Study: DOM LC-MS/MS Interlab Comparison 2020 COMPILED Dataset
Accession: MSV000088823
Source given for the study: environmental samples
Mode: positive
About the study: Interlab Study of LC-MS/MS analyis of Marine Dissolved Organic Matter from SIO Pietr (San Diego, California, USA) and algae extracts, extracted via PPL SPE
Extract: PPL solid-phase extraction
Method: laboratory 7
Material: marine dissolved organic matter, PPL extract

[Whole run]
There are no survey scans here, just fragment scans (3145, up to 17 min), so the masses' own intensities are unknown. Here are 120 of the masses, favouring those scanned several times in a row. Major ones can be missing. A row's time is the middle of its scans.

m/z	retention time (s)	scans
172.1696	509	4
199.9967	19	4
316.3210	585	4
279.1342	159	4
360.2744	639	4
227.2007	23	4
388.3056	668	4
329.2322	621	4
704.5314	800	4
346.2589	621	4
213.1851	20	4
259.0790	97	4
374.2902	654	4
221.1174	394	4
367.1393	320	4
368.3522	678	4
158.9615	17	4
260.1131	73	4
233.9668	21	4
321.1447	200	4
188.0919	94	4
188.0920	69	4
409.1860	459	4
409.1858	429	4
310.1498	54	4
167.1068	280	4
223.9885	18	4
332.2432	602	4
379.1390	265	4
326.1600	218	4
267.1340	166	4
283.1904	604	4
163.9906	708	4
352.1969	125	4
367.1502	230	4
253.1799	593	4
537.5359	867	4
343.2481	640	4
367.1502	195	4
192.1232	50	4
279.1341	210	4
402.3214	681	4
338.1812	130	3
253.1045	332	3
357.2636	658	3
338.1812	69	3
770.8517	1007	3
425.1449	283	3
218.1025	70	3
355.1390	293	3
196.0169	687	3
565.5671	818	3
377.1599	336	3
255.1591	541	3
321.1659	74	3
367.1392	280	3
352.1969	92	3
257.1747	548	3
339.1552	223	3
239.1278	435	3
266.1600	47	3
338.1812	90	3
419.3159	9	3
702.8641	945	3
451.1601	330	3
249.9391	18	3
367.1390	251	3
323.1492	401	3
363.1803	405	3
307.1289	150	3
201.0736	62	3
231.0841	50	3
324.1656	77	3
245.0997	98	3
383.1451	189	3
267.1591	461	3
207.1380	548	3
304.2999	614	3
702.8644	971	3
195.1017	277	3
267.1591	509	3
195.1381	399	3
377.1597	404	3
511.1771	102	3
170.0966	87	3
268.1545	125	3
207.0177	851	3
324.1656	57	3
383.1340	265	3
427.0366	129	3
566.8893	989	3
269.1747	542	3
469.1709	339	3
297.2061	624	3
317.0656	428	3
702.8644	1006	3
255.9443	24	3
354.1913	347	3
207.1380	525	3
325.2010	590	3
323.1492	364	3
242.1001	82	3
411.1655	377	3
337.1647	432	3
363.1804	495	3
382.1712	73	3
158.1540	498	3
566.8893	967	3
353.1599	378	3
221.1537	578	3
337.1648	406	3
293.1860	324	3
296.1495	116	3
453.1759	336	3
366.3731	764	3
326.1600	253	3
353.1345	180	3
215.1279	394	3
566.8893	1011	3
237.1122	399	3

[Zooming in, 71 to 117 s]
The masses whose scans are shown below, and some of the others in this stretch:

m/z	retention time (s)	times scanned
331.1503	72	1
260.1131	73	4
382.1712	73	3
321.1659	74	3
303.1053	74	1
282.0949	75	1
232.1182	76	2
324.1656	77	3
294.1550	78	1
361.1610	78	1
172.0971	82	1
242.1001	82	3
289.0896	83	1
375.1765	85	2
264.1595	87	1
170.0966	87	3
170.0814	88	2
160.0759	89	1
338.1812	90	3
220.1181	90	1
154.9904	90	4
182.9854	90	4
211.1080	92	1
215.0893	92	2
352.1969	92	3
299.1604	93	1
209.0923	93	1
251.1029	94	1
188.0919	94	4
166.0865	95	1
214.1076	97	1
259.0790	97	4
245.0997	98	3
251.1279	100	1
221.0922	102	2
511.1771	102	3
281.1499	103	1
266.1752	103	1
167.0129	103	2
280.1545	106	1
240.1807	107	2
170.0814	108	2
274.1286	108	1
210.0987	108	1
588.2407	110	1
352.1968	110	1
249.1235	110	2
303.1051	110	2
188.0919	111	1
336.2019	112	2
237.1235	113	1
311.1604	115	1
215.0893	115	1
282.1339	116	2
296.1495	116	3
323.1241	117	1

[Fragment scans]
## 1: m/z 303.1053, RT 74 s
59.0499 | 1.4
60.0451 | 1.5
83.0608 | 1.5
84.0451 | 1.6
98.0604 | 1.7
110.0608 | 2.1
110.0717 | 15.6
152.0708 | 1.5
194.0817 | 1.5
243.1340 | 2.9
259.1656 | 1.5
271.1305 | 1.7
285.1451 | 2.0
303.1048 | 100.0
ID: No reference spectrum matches. Formula: undetermined. By mass alone: 152.0708 C8H10NO2+, 110.0717 C5H8N3+, 110.0608 C6H8NO+, 98.0604 C5H8NO+, 84.0451 C4H6NO+, 83.0608 C4H7N2+. Often a marker: 110.0717 (histidine immonium); isomers are possible.

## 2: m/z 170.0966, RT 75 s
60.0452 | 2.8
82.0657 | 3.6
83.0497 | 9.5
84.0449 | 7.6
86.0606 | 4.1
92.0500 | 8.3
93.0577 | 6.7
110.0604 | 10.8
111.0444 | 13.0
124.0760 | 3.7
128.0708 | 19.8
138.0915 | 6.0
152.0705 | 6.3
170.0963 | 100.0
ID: Tentative composition C12H12N+.

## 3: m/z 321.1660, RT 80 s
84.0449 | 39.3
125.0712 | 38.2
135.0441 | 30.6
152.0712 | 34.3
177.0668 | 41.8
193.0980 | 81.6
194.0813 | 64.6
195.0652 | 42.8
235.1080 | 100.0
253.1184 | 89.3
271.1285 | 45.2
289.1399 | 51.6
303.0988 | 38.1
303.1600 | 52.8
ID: Ion C13H25N2O7+, likely [M+H]+ of C13H24N2O7; structure open.
Peaks: 84.0449 = C4H6NO+; 125.0712 = C6H9N2O+; 135.0441 = C8H7O2+; 152.0712 = C8H10NO2+; 193.0980 = C10H13N2O2+; 194.0813 = C10H12NO3+; 195.0652 = C10H11O4+; 235.1080 = C12H15N2O3+; 253.1184 = C12H17N2O4+; 289.1399 = C12H21N2O6+ loss of CH4O

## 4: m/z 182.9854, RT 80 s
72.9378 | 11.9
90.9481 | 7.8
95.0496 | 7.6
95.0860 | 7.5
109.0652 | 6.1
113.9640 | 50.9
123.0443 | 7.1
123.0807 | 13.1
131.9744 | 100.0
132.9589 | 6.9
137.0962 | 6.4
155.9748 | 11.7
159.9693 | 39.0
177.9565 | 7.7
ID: Reads as iron adduct ion (FeC5H7N2O2+). A better scan would help confirm this.

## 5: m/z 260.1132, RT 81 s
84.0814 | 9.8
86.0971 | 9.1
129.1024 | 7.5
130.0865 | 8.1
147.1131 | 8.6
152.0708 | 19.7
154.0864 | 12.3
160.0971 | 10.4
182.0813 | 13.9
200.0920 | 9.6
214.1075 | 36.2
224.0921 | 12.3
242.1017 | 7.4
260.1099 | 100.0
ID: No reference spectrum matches. Formula: undetermined. Mass differences fit 2 H2O to 224.0921, CH2O2 to 214.1075, C2H4O2 to 200.0920, C6H8O6 to 84.0814. By mass alone: 160.0971 C7H14NO3+, 154.0864 C8H12NO2+, 152.0708 C8H10NO2+, 130.0865 C6H12NO2+, 129.1024 C6H13N2O+, 86.0971 C5H12N+, 84.0814 C5H10N+. Often a marker: 86.0971 (leucine or isoleucine immonium), 84.0814 (lysine or pipecolate immonium); isomers are possible.

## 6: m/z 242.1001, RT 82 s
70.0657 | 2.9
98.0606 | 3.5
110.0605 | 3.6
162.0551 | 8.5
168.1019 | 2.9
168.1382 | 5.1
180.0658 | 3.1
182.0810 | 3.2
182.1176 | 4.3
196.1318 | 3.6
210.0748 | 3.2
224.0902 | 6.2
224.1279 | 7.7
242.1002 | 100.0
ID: Tentative composition C9H17NNaO5+.
Peaks: 70.0657 = C4H8N+; 98.0606 = C5H8NO+; 110.0605 = C6H8NO+; 168.1019 = C9H14NO2+; 182.0810 = C9H12NO3+; 210.0748 = C8H13NNaO4+ loss of CH4O; 224.0902 = C9H15NNaO4+ loss of H2O; 242.1002 = precursor

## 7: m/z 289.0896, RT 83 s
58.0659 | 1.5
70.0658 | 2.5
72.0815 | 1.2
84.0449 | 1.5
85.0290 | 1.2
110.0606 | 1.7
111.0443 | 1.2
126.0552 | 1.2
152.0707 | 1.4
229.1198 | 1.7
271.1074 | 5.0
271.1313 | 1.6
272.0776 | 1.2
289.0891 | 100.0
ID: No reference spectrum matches. Formula: undetermined. By mass alone: 152.0707 C8H10NO2+, 126.0552 C6H8NO2+, 111.0443 C6H7O2+, 110.0606 C6H8NO+, 85.0290 C4H5O2+, 84.0449 C4H6NO+, 72.0815 C4H10N+, 70.0658 C4H8N+. Often a marker: 84.0449 (glutamate or glutamine fragment), 70.0658 (proline immonium); isomers are possible.

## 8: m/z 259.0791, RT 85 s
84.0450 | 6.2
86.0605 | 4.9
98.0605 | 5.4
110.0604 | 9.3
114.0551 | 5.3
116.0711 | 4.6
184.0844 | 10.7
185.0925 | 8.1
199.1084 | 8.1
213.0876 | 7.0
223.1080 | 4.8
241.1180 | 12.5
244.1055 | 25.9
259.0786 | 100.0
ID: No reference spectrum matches. Formula: undetermined. By mass alone: 116.0711 C5H10NO2+, 114.0551 C5H8NO2+, 110.0604 C6H8NO+, 98.0605 C5H8NO+, 86.0605 C4H8NO+, 84.0450 C4H6NO+. Often a marker: 84.0450 (glutamate or glutamine fragment); isomers are possible.

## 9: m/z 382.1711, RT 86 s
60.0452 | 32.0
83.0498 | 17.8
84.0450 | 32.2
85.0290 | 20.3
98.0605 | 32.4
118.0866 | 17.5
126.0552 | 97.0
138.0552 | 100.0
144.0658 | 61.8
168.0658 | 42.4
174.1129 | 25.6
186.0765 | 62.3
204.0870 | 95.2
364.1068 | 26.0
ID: Tentatively alpha-Fucp-(1->3)-GlcpNAcOMe, COC1OC(CO)C(O)C(OC2OC(C)C(O)C(O)C2O)C1NC(C)=O or a related isomer (C15H27NO10, [M+H]+). Class: Organooxygen compounds.
Peaks: 60.0452 = C2H6NO+; 83.0498 = C5H7O+; 84.0450 = C4H6NO+; 85.0290 = C4H5O2+; 98.0605 = C5H8NO+; 118.0866 = C5H12NO2+; 126.0552 = C6H8NO2+; 138.0552 = C7H8NO2+; 144.0658 = C6H10NO3+; 168.0658 = C8H10NO3+; 174.1129 = C8H16NO3+; 186.0765 = C8H12NO4+; 204.0870 = C8H14NO5+

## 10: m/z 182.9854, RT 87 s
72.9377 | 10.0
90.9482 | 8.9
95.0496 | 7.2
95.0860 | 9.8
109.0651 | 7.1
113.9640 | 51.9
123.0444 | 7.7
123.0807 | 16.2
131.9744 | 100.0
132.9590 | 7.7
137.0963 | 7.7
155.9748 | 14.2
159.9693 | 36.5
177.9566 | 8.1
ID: Reads as iron adduct ion (FeC5H7N2O2+). A better scan would help confirm this.

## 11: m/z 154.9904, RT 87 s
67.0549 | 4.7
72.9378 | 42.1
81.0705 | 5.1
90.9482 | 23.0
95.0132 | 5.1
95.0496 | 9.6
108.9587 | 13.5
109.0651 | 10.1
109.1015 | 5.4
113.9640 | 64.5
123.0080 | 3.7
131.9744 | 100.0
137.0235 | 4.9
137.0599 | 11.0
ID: Reads as inorganic or metal-containing ion.

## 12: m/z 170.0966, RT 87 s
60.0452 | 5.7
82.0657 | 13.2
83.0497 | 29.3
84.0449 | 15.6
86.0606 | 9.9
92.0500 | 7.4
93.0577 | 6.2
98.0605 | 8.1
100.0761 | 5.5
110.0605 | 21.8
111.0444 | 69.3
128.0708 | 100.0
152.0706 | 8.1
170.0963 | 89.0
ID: Tentative composition C12H12N+. Much of the strong signal is not assigned to this ion.

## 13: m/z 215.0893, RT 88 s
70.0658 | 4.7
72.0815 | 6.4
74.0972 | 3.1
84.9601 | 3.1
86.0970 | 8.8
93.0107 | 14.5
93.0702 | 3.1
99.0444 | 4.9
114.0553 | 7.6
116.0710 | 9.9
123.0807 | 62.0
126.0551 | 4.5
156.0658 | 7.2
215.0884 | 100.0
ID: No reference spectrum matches. Formula: undetermined. By mass alone: 156.0658 C7H10NO3+, 70.0658 C4H8N+.

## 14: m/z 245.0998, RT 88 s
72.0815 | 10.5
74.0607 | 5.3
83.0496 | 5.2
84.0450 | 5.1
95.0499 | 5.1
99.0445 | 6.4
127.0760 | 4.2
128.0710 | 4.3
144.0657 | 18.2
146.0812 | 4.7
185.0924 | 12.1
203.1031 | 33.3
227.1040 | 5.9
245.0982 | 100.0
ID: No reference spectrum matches. Formula: undetermined. By mass alone: 128.0710 C6H10NO2+, 95.0499 C6H7O+, 84.0450 C4H6NO+, 83.0496 C5H7O+, 74.0607 C3H8NO+. Often a marker: 84.0450 (glutamate or glutamine fragment); isomers are possible.

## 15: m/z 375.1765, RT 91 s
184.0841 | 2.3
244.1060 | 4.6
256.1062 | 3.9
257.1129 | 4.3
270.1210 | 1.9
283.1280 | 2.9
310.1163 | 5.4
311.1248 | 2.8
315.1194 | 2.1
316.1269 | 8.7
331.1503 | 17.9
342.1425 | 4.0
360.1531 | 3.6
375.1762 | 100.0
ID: Ion C16H27N2O8+, likely [M+H]+ of C16H26N2O8; structure open.
Peaks: 184.0841 = C8H12N2O3+•; 244.1060 = C10H16N2O5+•; 256.1062 = C11H16N2O5+•; 270.1210 = C12H18N2O5+•; 310.1163 = C14H18N2O6+•; 311.1248 = C14H19N2O6+; 315.1194 = C13H19N2O7+ loss of C3H8O; 316.1269 = C13H20N2O7+•; 331.1503 = C14H23N2O7+ loss of C2H4O; 342.1425 = C15H22N2O7+•; 360.1531 = C15H24N2O8+•; 375.1762 = precursor

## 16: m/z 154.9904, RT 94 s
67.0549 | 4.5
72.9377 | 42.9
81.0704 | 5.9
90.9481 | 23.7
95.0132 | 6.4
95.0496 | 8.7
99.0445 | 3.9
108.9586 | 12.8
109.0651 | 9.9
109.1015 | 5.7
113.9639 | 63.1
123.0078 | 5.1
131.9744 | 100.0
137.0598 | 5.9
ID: Reads as inorganic or metal-containing ion.

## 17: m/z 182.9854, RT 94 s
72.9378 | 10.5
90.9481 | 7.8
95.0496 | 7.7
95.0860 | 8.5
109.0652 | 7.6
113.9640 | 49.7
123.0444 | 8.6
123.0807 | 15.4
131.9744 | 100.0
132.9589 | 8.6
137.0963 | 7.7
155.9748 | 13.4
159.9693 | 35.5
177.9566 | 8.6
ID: Reads as iron adduct ion (FeC5H7N2O2+). A better scan would help confirm this.

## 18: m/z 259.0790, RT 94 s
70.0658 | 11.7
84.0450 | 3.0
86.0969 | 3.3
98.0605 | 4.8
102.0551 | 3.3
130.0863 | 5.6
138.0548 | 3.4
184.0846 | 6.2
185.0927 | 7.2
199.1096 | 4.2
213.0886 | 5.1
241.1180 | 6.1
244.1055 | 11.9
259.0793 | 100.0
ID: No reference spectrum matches. Formula: undetermined. By mass alone: 102.0551 C4H8NO2+, 98.0605 C5H8NO+, 84.0450 C4H6NO+. Often a marker: 84.0450 (glutamate or glutamine fragment); isomers are possible.

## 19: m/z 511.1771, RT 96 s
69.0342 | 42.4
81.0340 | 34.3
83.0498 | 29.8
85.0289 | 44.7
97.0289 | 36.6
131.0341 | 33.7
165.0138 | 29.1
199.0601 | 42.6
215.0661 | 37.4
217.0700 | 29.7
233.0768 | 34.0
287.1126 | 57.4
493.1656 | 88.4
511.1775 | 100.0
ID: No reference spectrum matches. Formula: undetermined. By mass alone: 131.0341 C5H7O4+, 97.0289 C5H5O2+, 85.0289 C4H5O2+, 83.0498 C5H7O+, 81.0340 C5H5O+, 69.0342 C4H5O+.

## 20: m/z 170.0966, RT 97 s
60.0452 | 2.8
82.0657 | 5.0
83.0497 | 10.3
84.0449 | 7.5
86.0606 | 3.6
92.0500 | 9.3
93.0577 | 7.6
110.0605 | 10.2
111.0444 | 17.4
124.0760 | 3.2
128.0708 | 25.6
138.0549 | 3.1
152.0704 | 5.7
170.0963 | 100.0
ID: Tentative composition C12H12N+.

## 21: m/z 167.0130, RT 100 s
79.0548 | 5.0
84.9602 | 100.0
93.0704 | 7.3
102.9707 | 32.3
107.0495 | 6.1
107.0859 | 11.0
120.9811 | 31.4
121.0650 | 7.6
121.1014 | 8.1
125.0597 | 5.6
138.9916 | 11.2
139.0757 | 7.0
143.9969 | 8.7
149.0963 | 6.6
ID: Reads as inorganic or metal-containing ion.

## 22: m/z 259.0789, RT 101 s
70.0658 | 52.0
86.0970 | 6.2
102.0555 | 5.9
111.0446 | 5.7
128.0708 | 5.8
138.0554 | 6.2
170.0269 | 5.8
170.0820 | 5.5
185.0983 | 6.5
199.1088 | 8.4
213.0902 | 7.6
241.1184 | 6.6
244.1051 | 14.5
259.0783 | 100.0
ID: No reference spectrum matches. Formula: undetermined. By mass alone: 138.0554 C7H8NO2+, 128.0708 C6H10NO2+, 102.0555 C4H8NO2+, 70.0658 C4H8N+. Often a marker: 70.0658 (proline immonium); isomers are possible.

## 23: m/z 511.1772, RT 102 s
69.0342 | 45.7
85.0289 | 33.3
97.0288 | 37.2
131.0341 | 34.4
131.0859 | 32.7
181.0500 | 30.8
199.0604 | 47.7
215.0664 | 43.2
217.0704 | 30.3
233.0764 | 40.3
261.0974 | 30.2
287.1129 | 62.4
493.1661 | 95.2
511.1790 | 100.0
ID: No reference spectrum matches. Formula: undetermined. By mass alone: 131.0859 C10H11+, 131.0341 C5H7O4+, 97.0288 C5H5O2+, 85.0289 C4H5O2+, 69.0342 C4H5O+.

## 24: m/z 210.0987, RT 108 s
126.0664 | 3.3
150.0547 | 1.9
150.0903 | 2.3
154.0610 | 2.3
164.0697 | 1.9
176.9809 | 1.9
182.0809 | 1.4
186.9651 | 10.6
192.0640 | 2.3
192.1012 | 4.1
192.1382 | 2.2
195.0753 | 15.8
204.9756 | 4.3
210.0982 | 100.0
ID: Ion C8H12N5O2+, likely [M+H]+ of C8H11N5O2; structure open.
Peaks: 126.0664 = C5H8N3O+ loss of C3H4N2O; 150.0903 = C7H10N4+•; 154.0610 = C6H8N3O2+ loss of C2H4N2; 164.0697 = C7H8N4O+•; 192.0640 = C8H8N4O2+•; 195.0753 = C7H9N5O2+•; 210.0982 = precursor
Chance of each structure for C8H11N5O2 [M+H]+: 0.06 8-hydroxy-6-imino-1,3,9-trimethylpurin-2-one, Cn1c(=N)c2nc(O)n(C)c2n(C)c1=O; 0.05 Cn1c(=O)c2c(nc(O)n2C)n(C)c1=N (in silico); 0.04 8-Aminocaffeine, Cn1c(=O)c2c(nc(N)n2C)n(C)c1=O; 0.03 2-amino-6-methoxy-7,9-dimethylpurin-8-one, COc1nc(N)nc2c1n(C)c(=O)n2C; 0.82 other

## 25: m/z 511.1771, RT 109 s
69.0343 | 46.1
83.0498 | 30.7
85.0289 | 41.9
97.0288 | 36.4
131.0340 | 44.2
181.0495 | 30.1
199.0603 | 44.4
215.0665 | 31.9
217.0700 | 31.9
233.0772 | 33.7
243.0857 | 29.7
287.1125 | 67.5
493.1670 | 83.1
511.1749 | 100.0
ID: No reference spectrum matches. Formula: undetermined. Mass differences fit H2O to 493.1670. By mass alone: 131.0340 C5H7O4+, 97.0288 C5H5O2+, 85.0289 C4H5O2+, 83.0498 C5H7O+.

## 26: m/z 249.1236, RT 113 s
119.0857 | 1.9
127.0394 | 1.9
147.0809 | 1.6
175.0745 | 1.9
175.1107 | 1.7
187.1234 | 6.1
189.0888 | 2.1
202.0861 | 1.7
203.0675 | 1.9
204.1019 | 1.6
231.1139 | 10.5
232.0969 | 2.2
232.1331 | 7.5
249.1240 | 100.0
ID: Tentative composition C13H17N2O3+.
Peaks: 119.0857 = C9H11+; 127.0394 = C6H7O3+; 147.0809 = C10H11O+; 187.1234 = C12H15N2+ loss of CH2O3; 202.0861 = C12H12NO2+ loss of CH5NO; 204.1019 = C12H14NO2+ loss of CH3NO; 231.1139 = C13H15N2O2+ loss of H2O; 232.0969 = C13H14NO3+ loss of NH3; 249.1240 = precursor

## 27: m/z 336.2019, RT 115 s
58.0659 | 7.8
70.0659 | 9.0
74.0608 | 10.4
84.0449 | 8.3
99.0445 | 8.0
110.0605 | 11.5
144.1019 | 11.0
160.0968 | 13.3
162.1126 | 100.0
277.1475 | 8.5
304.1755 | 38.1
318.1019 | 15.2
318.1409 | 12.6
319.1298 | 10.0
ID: Ion C15H30NO7+, likely [M+H]+ of C15H29NO7; structure open.
Peaks: 58.0659 = C3H8N+; 70.0659 = C4H8N+; 74.0608 = C3H8NO+; 84.0449 = C4H6NO+; 99.0445 = C5H7O2+; 110.0605 = C6H8NO+; 144.1019 = C7H14NO2+; 160.0968 = C7H14NO3+; 162.1126 = C7H16NO3+; 304.1755 = C14H26NO6+ loss of CH4O

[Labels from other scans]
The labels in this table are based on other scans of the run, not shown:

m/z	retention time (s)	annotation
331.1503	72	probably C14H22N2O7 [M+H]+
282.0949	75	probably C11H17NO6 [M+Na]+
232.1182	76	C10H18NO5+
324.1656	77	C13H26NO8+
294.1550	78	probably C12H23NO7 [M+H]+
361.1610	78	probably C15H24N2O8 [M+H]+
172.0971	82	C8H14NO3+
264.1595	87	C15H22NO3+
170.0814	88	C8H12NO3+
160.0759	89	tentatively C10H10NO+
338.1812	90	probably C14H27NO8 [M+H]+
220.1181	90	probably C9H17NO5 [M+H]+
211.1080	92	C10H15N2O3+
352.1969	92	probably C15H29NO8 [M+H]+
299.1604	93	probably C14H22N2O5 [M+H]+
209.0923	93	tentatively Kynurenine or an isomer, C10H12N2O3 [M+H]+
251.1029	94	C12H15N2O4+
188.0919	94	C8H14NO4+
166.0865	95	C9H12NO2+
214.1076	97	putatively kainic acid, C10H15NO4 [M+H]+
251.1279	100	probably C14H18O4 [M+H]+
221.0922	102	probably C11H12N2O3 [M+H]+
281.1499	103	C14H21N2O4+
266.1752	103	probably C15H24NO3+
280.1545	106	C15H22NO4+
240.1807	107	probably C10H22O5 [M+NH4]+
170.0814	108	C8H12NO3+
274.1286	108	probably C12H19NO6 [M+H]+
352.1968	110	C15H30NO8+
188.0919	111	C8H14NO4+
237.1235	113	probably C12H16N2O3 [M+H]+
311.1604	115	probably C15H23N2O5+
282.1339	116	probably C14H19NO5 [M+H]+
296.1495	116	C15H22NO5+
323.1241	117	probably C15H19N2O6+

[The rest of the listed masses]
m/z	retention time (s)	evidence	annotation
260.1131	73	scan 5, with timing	probably [M+H]+ of the molecule that gives 282.0949 (C11H17NO6)
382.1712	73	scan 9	tentatively alpha-Fucp-(1->3)-GlcpNAcOMe or an isomer, C15H27NO10 [M+H]+
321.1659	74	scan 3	probably C13H24N2O7 [M+H]+
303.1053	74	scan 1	unknown
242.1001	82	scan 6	tentatively C9H17NNaO5+
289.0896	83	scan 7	unknown
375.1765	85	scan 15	probably C16H26N2O8 [M+H]+
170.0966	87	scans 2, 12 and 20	tentatively C12H12N+
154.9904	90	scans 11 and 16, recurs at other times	probably an inorganic or metal-containing ion (perhaps background, or a peak's tail)
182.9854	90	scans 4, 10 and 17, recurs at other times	probably an iron adduct ion (perhaps background, or a peak's tail)
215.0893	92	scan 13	unknown
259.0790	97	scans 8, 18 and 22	unknown
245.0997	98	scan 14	unknown
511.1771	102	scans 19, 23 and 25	unknown
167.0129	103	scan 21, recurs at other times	probably an inorganic or metal-containing ion (perhaps background, or a peak's tail)
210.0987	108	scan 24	probably C8H11N5O2 [M+H]+
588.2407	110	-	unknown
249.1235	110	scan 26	tentatively C13H17N2O3+
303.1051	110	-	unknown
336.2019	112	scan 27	probably C15H29NO7 [M+H]+
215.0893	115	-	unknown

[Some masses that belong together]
- At 75 s, 2 masses probably come from one molecule, C11H17NO6: 282.0949 [M+Na]+ and 260.1131 [M+H]+.